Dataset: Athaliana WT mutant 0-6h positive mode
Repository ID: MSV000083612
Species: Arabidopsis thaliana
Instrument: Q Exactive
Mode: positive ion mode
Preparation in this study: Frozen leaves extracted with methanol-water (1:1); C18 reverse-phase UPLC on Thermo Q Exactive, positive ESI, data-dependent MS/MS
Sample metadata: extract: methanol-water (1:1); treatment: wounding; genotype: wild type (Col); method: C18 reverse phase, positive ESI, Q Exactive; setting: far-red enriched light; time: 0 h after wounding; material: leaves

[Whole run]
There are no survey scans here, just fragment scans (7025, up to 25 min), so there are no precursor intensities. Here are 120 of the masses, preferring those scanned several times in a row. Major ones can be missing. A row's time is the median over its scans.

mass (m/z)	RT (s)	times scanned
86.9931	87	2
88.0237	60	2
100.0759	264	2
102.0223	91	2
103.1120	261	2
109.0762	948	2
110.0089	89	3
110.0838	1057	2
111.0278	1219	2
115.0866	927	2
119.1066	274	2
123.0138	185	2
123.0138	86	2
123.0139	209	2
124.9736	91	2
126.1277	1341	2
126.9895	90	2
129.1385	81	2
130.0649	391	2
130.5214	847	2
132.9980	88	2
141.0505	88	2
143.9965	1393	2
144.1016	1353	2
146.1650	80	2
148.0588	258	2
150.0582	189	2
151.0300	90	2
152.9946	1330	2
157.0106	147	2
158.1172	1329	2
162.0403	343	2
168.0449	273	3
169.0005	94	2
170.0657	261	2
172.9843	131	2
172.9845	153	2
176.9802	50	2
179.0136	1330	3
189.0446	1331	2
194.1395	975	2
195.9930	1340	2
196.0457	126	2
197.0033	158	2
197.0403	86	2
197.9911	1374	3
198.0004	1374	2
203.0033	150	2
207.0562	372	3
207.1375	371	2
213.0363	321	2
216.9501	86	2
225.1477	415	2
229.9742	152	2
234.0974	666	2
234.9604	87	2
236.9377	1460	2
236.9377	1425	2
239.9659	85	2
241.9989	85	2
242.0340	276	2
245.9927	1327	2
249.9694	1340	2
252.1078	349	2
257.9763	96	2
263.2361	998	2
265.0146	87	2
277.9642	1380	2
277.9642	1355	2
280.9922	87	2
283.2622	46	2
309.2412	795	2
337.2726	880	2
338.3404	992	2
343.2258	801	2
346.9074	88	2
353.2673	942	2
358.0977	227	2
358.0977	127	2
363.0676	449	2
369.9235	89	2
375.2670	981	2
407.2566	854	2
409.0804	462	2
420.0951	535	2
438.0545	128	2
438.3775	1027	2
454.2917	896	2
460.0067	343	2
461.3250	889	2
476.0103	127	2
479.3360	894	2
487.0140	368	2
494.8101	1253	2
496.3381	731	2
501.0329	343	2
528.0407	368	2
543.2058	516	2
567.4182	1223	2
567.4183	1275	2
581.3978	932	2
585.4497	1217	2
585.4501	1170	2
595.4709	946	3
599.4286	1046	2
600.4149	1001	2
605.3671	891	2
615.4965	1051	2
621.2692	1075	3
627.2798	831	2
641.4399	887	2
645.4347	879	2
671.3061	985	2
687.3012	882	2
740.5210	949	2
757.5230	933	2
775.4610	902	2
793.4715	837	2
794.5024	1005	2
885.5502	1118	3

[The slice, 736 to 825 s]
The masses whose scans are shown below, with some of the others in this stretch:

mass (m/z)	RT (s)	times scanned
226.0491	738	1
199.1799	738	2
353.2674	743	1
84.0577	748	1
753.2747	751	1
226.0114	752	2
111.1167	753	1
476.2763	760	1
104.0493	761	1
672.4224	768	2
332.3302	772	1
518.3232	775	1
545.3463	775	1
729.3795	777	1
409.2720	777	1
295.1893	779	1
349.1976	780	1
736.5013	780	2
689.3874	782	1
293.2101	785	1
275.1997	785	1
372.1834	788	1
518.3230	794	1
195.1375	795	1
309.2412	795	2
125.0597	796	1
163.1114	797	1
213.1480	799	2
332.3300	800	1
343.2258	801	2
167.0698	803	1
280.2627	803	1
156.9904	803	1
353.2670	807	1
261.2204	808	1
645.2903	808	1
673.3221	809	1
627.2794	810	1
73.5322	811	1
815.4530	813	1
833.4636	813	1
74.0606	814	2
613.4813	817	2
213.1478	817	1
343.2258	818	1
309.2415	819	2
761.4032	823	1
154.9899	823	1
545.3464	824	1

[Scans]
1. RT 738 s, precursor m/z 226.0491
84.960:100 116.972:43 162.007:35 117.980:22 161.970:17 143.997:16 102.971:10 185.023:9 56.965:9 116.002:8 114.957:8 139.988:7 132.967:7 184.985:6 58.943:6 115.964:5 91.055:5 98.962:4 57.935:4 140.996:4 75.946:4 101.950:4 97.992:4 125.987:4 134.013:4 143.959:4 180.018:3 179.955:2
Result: Likely inorganic or metal-containing ion.

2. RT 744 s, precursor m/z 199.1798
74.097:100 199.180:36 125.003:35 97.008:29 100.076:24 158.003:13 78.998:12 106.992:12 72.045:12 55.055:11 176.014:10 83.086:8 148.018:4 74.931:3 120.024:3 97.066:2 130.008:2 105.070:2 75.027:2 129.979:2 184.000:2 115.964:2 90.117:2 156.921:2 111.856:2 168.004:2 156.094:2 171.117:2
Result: Ion C11H23N2O+, likely [M+H]+ of C11H22N2O; structure open.
Assigned peaks: 55.055: C4H7+; 72.045: C3H6NO+; 74.097: C4H12N+; 83.086: C6H11+; 100.076: C5H10NO+ (C6H13N lost); 199.180: C11H23N2O+ precursor
Candidates for C11H22N2O [M+H]+, with the chance of each: 3-cyclohexyl-1,1-diethylurea, CCN(CC)C(=O)NC1CCCCC1: 0.51; other: 0.49

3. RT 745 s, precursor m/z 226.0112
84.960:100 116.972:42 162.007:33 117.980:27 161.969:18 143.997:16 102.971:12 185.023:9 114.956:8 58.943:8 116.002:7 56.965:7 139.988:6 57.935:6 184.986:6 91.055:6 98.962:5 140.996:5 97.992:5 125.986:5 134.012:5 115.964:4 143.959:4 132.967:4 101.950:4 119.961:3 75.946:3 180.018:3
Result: Likely inorganic or metal-containing ion.

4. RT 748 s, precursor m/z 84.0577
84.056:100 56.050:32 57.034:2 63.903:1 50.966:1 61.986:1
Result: Fragments with one fitting formula: 57.034 C3H5O+, 56.050 C3H6N+. Formula: undetermined. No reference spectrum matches.

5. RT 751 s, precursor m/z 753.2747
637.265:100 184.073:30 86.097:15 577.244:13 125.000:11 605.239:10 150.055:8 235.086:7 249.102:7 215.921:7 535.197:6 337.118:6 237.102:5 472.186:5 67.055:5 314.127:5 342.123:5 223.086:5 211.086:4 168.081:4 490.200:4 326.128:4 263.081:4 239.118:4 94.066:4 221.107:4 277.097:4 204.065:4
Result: Mass differences fit C6H8O6 to 577.244. Fragments with one fitting formula: 86.097 C5H12N+, 67.055 C5H7+. Formula: undetermined. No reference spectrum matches.

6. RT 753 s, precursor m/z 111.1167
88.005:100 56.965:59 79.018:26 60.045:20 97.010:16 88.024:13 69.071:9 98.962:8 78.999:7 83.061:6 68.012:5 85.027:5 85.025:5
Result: Ion formula probably C8H15+. The call may need more than this one scan. Much of the strong signal is not assigned to this ion.

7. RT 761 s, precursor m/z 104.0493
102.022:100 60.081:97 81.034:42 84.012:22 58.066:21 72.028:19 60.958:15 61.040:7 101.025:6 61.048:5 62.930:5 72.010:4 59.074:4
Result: Formula: undetermined. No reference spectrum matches.

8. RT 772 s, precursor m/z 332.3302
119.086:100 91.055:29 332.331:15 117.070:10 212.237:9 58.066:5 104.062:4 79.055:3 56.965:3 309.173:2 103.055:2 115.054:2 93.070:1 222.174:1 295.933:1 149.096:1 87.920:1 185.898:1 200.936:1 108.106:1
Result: Ion formula probably C23H42N+.
Assigned peaks: 58.066: C3H8N+; 91.055: C7H7+; 117.070: C9H9+; 119.086: C9H11+; 212.237: C14H30N+; 332.331: C23H42N+ precursor
Candidates for C23H42N [M]+, with the chance of each: dodecyl-[(4-ethylphenyl)methyl]-dimethylazanium, CCCCCCCCCCCC[N+](C)(C)Cc1ccc(CC)cc1: 0.27; Benzyl-dimethyl-tetradecylammonium, CCCCCCCCCCCCCC[N+](C)(C)Cc1ccccc1: 0.08; dodecyl-dimethyl-(1-phenylpropan-2-yl)azanium, CCCCCCCCCCCC[N+](C)(C)C(C)Cc1ccccc1: 0.06; other: 0.59

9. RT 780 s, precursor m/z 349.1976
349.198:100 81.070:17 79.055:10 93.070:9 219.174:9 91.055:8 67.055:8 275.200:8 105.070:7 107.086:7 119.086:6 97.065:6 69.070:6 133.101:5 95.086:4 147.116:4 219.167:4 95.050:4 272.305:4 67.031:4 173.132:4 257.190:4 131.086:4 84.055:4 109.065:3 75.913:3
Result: Ion formula probably C18H30NaO5+.
Assigned peaks: 67.055: C5H7+; 69.070: C5H9+; 79.055: C6H7+; 81.070: C6H9+; 91.055: C7H7+; 93.070: C7H9+; 95.050: C6H7O+; 95.086: C7H11+; 97.065: C6H9O+; 105.070: C8H9+; 107.086: C8H11+; 109.065: C7H9O+; 119.086: C9H11+; 131.086: C10H11+; 133.101: C10H13+; 147.116: C11H15+; 173.132: C13H17+; 257.190: C18H25O+; 275.200: C18H27O2+; 349.198: C18H30NaO5+ precursor

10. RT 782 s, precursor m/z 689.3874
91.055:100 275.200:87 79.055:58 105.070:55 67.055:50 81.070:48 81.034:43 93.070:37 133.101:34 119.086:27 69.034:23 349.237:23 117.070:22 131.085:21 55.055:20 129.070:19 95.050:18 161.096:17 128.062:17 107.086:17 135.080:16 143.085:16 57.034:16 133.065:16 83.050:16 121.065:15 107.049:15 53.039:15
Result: Ion formula probably C38H57O11+.
Assigned peaks: 53.039: C4H5+; 55.055: C4H7+; 57.034: C3H5O+; 67.055: C5H7+; 69.034: C4H5O+; 79.055: C6H7+; 81.034: C5H5O+; 81.070: C6H9+; 83.050: C5H7O+; 91.055: C7H7+; 93.070: C7H9+; 95.050: C6H7O+; 105.070: C8H9+; 107.049: C7H7O+; 107.086: C8H11+; 117.070: C9H9+; 119.086: C9H11+; 121.065: C8H9O+; 128.062: C10H8+•; 129.070: C10H9+; 131.085: C10H11+; 133.065: C9H9O+; 133.101: C10H13+; 135.080: C9H11O+; 143.085: C11H11+; 161.096: C11H13O+; 275.200: C18H27O2+; 349.237: C21H33O4+

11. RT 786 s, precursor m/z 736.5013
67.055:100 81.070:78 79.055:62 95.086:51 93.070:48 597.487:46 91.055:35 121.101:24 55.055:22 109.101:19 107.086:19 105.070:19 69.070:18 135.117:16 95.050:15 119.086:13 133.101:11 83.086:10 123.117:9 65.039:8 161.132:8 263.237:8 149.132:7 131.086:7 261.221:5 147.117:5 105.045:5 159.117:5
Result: Fragments with one fitting formula: 161.132 C12H17+, 149.132 C11H17+, 147.117 C11H15+, 135.117 C10H15+, 133.101 C10H13+, 131.086 C10H11+, 123.117 C9H15+, 121.101 C9H13+, 119.086 C9H11+, 109.101 C8H13+, 107.086 C8H11+, 105.070 C8H9+, 95.086 C7H11+, 95.050 C6H7O+, 93.070 C7H9+, 91.055 C7H7+, 83.086 C6H11+, 81.070 C6H9+, 79.055 C6H7+, 69.070 C5H9+, 67.055 C5H7+, 65.039 C5H5+, 55.055 C4H7+. Commonly read as 91.055 (benzyl or tropylium), though other structures fit. Formula: undetermined. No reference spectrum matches. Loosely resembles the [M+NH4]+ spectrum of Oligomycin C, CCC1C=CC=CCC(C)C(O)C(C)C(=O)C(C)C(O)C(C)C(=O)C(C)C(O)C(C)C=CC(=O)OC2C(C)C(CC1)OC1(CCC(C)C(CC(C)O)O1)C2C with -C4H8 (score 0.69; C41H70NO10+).

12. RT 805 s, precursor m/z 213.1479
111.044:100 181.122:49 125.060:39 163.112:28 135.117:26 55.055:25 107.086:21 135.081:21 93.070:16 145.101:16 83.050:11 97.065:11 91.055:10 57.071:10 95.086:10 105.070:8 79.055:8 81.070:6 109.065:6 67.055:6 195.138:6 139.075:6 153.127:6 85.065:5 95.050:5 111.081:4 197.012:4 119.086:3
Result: Ion formula C12H21O3+; adduct and structure open.
Assigned peaks: 55.055: C4H7+; 57.071: C4H9+; 67.055: C5H7+; 79.055: C6H7+; 81.070: C6H9+; 83.050: C5H7O+; 85.065: C5H9O+; 91.055: C7H7+; 93.070: C7H9+; 95.050: C6H7O+; 95.086: C7H11+; 97.065: C6H9O+; 105.070: C8H9+; 107.086: C8H11+; 109.065: C7H9O+; 111.044: C6H7O2+; 125.060: C7H9O2+ (C5H12O lost); 135.081: C9H11O+; 135.117: C10H15+ (C2H6O3 lost); 139.075: C8H11O2+ (C4H10O lost); 145.101: C11H13+; 153.127: C10H17O+ (C2H4O2 lost); 163.112: C11H15O+; 181.122: C11H17O2+ (CH4O lost); 195.138: C12H19O2+ (H2O lost)

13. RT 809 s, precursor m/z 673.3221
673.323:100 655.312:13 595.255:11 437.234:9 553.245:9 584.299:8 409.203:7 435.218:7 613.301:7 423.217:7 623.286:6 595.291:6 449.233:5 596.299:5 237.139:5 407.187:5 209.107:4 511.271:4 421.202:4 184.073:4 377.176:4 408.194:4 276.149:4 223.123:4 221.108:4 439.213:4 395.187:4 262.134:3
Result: Mass differences fit C6H10O5 to 511.271. Formula: undetermined. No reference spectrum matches.

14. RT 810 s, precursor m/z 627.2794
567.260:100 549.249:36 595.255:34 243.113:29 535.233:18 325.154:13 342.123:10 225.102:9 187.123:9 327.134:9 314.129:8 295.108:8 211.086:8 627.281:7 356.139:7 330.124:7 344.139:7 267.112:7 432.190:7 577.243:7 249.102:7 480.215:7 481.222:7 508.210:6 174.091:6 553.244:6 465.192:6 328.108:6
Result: Ion C35H39N4O7+, likely [M+H]+ of C35H38N4O7; structure open. Class: Tetrapyrroles and derivatives.
Assigned peaks: 174.091: C11H12NO+; 187.123: C12H15N2+; 211.086: C13H11N2O+; 225.102: C14H13N2O+; 243.113: C14H15N2O2+; 249.102: C16H13N2O+; 295.108: C17H15N2O3+; 314.129: C20H16N3O+; 325.154: C19H21N2O3+; 327.134: C18H19N2O4+; 328.108: C20H14N3O2+; 330.124: C20H16N3O2+; 344.139: C21H18N3O2+; 356.139: C22H18N3O2+; 480.215: C26H30N3O6+; 508.210: C27H30N3O7+; 549.249: C33H33N4O4+ (C2H6O3 lost); 553.244: C32H33N4O5+ (C3H6O2 lost); 567.260: C33H35N4O5+ (C2H4O2 lost); 595.255: C34H35N4O6+ (CH4O lost); 627.281: C35H39N4O7+ precursor

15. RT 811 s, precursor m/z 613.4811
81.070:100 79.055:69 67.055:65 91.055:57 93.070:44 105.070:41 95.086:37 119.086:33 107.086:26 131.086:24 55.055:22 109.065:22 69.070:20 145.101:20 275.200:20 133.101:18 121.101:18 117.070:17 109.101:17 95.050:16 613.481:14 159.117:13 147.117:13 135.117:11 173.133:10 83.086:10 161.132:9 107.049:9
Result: Ion C39H65O5+, likely [M+H]+ of C39H64O5; structure open. Class: Glycerolipids.
Assigned peaks: 55.055: C4H7+; 67.055: C5H7+; 69.070: C5H9+; 79.055: C6H7+; 81.070: C6H9+; 83.086: C6H11+; 91.055: C7H7+; 93.070: C7H9+; 95.050: C6H7O+; 95.086: C7H11+; 105.070: C8H9+; 107.049: C7H7O+; 107.086: C8H11+; 109.065: C7H9O+; 109.101: C8H13+; 117.070: C9H9+; 119.086: C9H11+; 121.101: C9H13+; 131.086: C10H11+; 133.101: C10H13+; 135.117: C10H15+; 145.101: C11H13+; 147.117: C11H15+; 159.117: C12H15+; 161.132: C12H17+; 173.133: C13H17+; 275.200: C18H27O2+; 613.481: C39H65O5+ precursor

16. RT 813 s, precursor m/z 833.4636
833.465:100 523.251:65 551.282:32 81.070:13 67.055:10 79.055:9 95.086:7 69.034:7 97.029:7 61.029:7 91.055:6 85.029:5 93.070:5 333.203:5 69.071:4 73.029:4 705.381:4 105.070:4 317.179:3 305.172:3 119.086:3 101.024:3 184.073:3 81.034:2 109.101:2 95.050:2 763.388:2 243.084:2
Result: Ion formula probably C43H70NaO14+. This ion alone may not settle the call.
Assigned peaks: 61.029: C2H5O2+; 67.055: C5H7+; 69.034: C4H5O+; 69.071: C5H9+; 73.029: C3H5O2+; 79.055: C6H7+; 81.070: C6H9+; 85.029: C4H5O2+; 91.055: C7H7+; 93.070: C7H9+; 95.086: C7H11+; 97.029: C5H5O2+; 105.070: C8H9+; 119.086: C9H11+; 305.172: C16H26NaO4+; 333.203: C18H30NaO4+; 523.251: C25H40NaO10+; 551.282: C27H44NaO10+; 705.381: C36H58NaO12+; 833.465: C43H70NaO14+ precursor

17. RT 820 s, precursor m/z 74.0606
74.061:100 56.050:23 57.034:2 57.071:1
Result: Ion formula probably C3H8NO+.
Assigned peaks: 56.050: C3H6N+ (H2O lost); 57.034: C3H5O+ (NH3 lost); 74.061: C3H8NO+ precursor
Candidates for C3H7NO [M+H]+, with the chance of each: 2-aminoprop-2-en-1-ol, C=C(N)CO: 0.15; N-Methylacetamide, CNC(C)=O: 0.11; Propanamide, CCC(N)=O: 0.09; 3-aminoprop-2-en-1-ol, NC=CCO: 0.08; Aminoacetone, CC(=O)CN: 0.07; other: 0.50

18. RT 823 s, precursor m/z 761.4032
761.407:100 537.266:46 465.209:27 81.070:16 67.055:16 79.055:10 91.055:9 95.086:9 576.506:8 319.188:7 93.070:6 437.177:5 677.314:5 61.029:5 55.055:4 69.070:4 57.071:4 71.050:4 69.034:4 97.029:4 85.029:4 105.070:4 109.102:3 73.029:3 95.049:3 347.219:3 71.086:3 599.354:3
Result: Ion C39H62NaO13+, likely [M+Na]+ of C39H62O13; structure open.
Assigned peaks: 55.055: C4H7+; 57.071: C4H9+; 61.029: C2H5O2+; 67.055: C5H7+; 69.034: C4H5O+; 69.070: C5H9+; 71.050: C4H7O+; 71.086: C5H11+; 73.029: C3H5O2+; 79.055: C6H7+; 81.070: C6H9+; 85.029: C4H5O2+; 91.055: C7H7+; 93.070: C7H9+; 95.049: C6H7O+; 95.086: C7H11+; 97.029: C5H5O2+; 105.070: C8H9+; 109.102: C8H13+; 319.188: C17H28NaO4+; 347.219: C19H32NaO4+; 465.209: C22H34NaO9+; 537.266: C26H42NaO10+; 677.314: C33H50NaO13+ (C6H12 lost); 761.407: C39H62NaO13+ precursor
Candidates for C39H62O13 [M+Na]+, with the chance of each: CCCCCCCC(=O)OC1C(=CC(=O)OC)CC2CC(C(C)O)OC(=O)CC(O)CC3CCCC(CC4CCOC(C=CC(C)(C)C1(O)O2)O4)O3: 0.38; CCCCCCCC(=O)OC1C(=CC(=O)OC)CC2CC(C(C)O)OC(=O)CCC(O)C3CCCC(CC4CCOC(C=CC(C)(C)C1(O)O2)O4)O3: 0.03; other: 0.59

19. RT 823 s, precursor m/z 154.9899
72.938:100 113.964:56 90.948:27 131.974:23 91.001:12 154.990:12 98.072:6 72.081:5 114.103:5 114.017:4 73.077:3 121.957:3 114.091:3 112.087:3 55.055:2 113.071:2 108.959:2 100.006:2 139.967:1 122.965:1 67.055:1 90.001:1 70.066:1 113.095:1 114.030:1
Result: Likely inorganic or metal-containing ion.

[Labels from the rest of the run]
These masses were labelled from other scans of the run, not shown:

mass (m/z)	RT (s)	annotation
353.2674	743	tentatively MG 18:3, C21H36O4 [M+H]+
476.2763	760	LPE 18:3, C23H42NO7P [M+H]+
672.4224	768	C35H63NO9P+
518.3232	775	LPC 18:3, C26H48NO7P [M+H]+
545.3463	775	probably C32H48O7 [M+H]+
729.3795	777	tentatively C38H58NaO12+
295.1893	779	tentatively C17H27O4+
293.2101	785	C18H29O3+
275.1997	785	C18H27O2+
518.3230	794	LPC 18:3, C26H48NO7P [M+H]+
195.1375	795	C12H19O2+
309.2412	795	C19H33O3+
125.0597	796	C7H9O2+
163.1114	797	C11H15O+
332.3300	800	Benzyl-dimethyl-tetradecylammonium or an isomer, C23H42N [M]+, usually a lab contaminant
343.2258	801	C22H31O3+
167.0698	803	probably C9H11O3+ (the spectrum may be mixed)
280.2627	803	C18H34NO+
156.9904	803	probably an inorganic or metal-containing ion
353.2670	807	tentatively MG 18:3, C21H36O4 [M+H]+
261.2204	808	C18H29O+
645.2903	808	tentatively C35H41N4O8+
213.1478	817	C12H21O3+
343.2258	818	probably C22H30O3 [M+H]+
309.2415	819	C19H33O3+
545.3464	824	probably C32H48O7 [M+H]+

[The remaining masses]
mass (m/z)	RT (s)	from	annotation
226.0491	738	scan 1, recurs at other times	probably an inorganic or metal-containing ion (perhaps background, or a peak's tail)
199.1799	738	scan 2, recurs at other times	probably C11H22N2O [M+H]+ (perhaps background, or a peak's tail)
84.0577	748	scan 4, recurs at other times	no label (perhaps background, or a peak's tail)
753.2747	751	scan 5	no label
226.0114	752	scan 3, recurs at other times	probably an inorganic or metal-containing ion (perhaps background, or a peak's tail)
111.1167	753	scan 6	tentatively C8H15+ (the spectrum may be mixed)
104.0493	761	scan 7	no label
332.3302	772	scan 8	tentatively C23H42N+
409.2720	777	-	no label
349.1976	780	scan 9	tentatively C18H30NaO5+
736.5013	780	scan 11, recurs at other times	no label (perhaps background, or a peak's tail)
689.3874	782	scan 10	tentatively C38H57O11+
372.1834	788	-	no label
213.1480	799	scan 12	C12H21O3+
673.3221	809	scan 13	no label
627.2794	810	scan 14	probably C35H38N4O7 [M+H]+
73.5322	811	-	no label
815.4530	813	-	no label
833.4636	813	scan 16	tentatively C43H70NaO14+
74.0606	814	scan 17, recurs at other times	tentatively C3H8NO+ (perhaps background, or a peak's tail)
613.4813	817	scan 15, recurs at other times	probably C39H64O5 [M+H]+ (perhaps background, or a peak's tail)
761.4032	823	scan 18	probably C39H62O13 [M+Na]+
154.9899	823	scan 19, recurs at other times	probably an inorganic or metal-containing ion (perhaps background, or a peak's tail)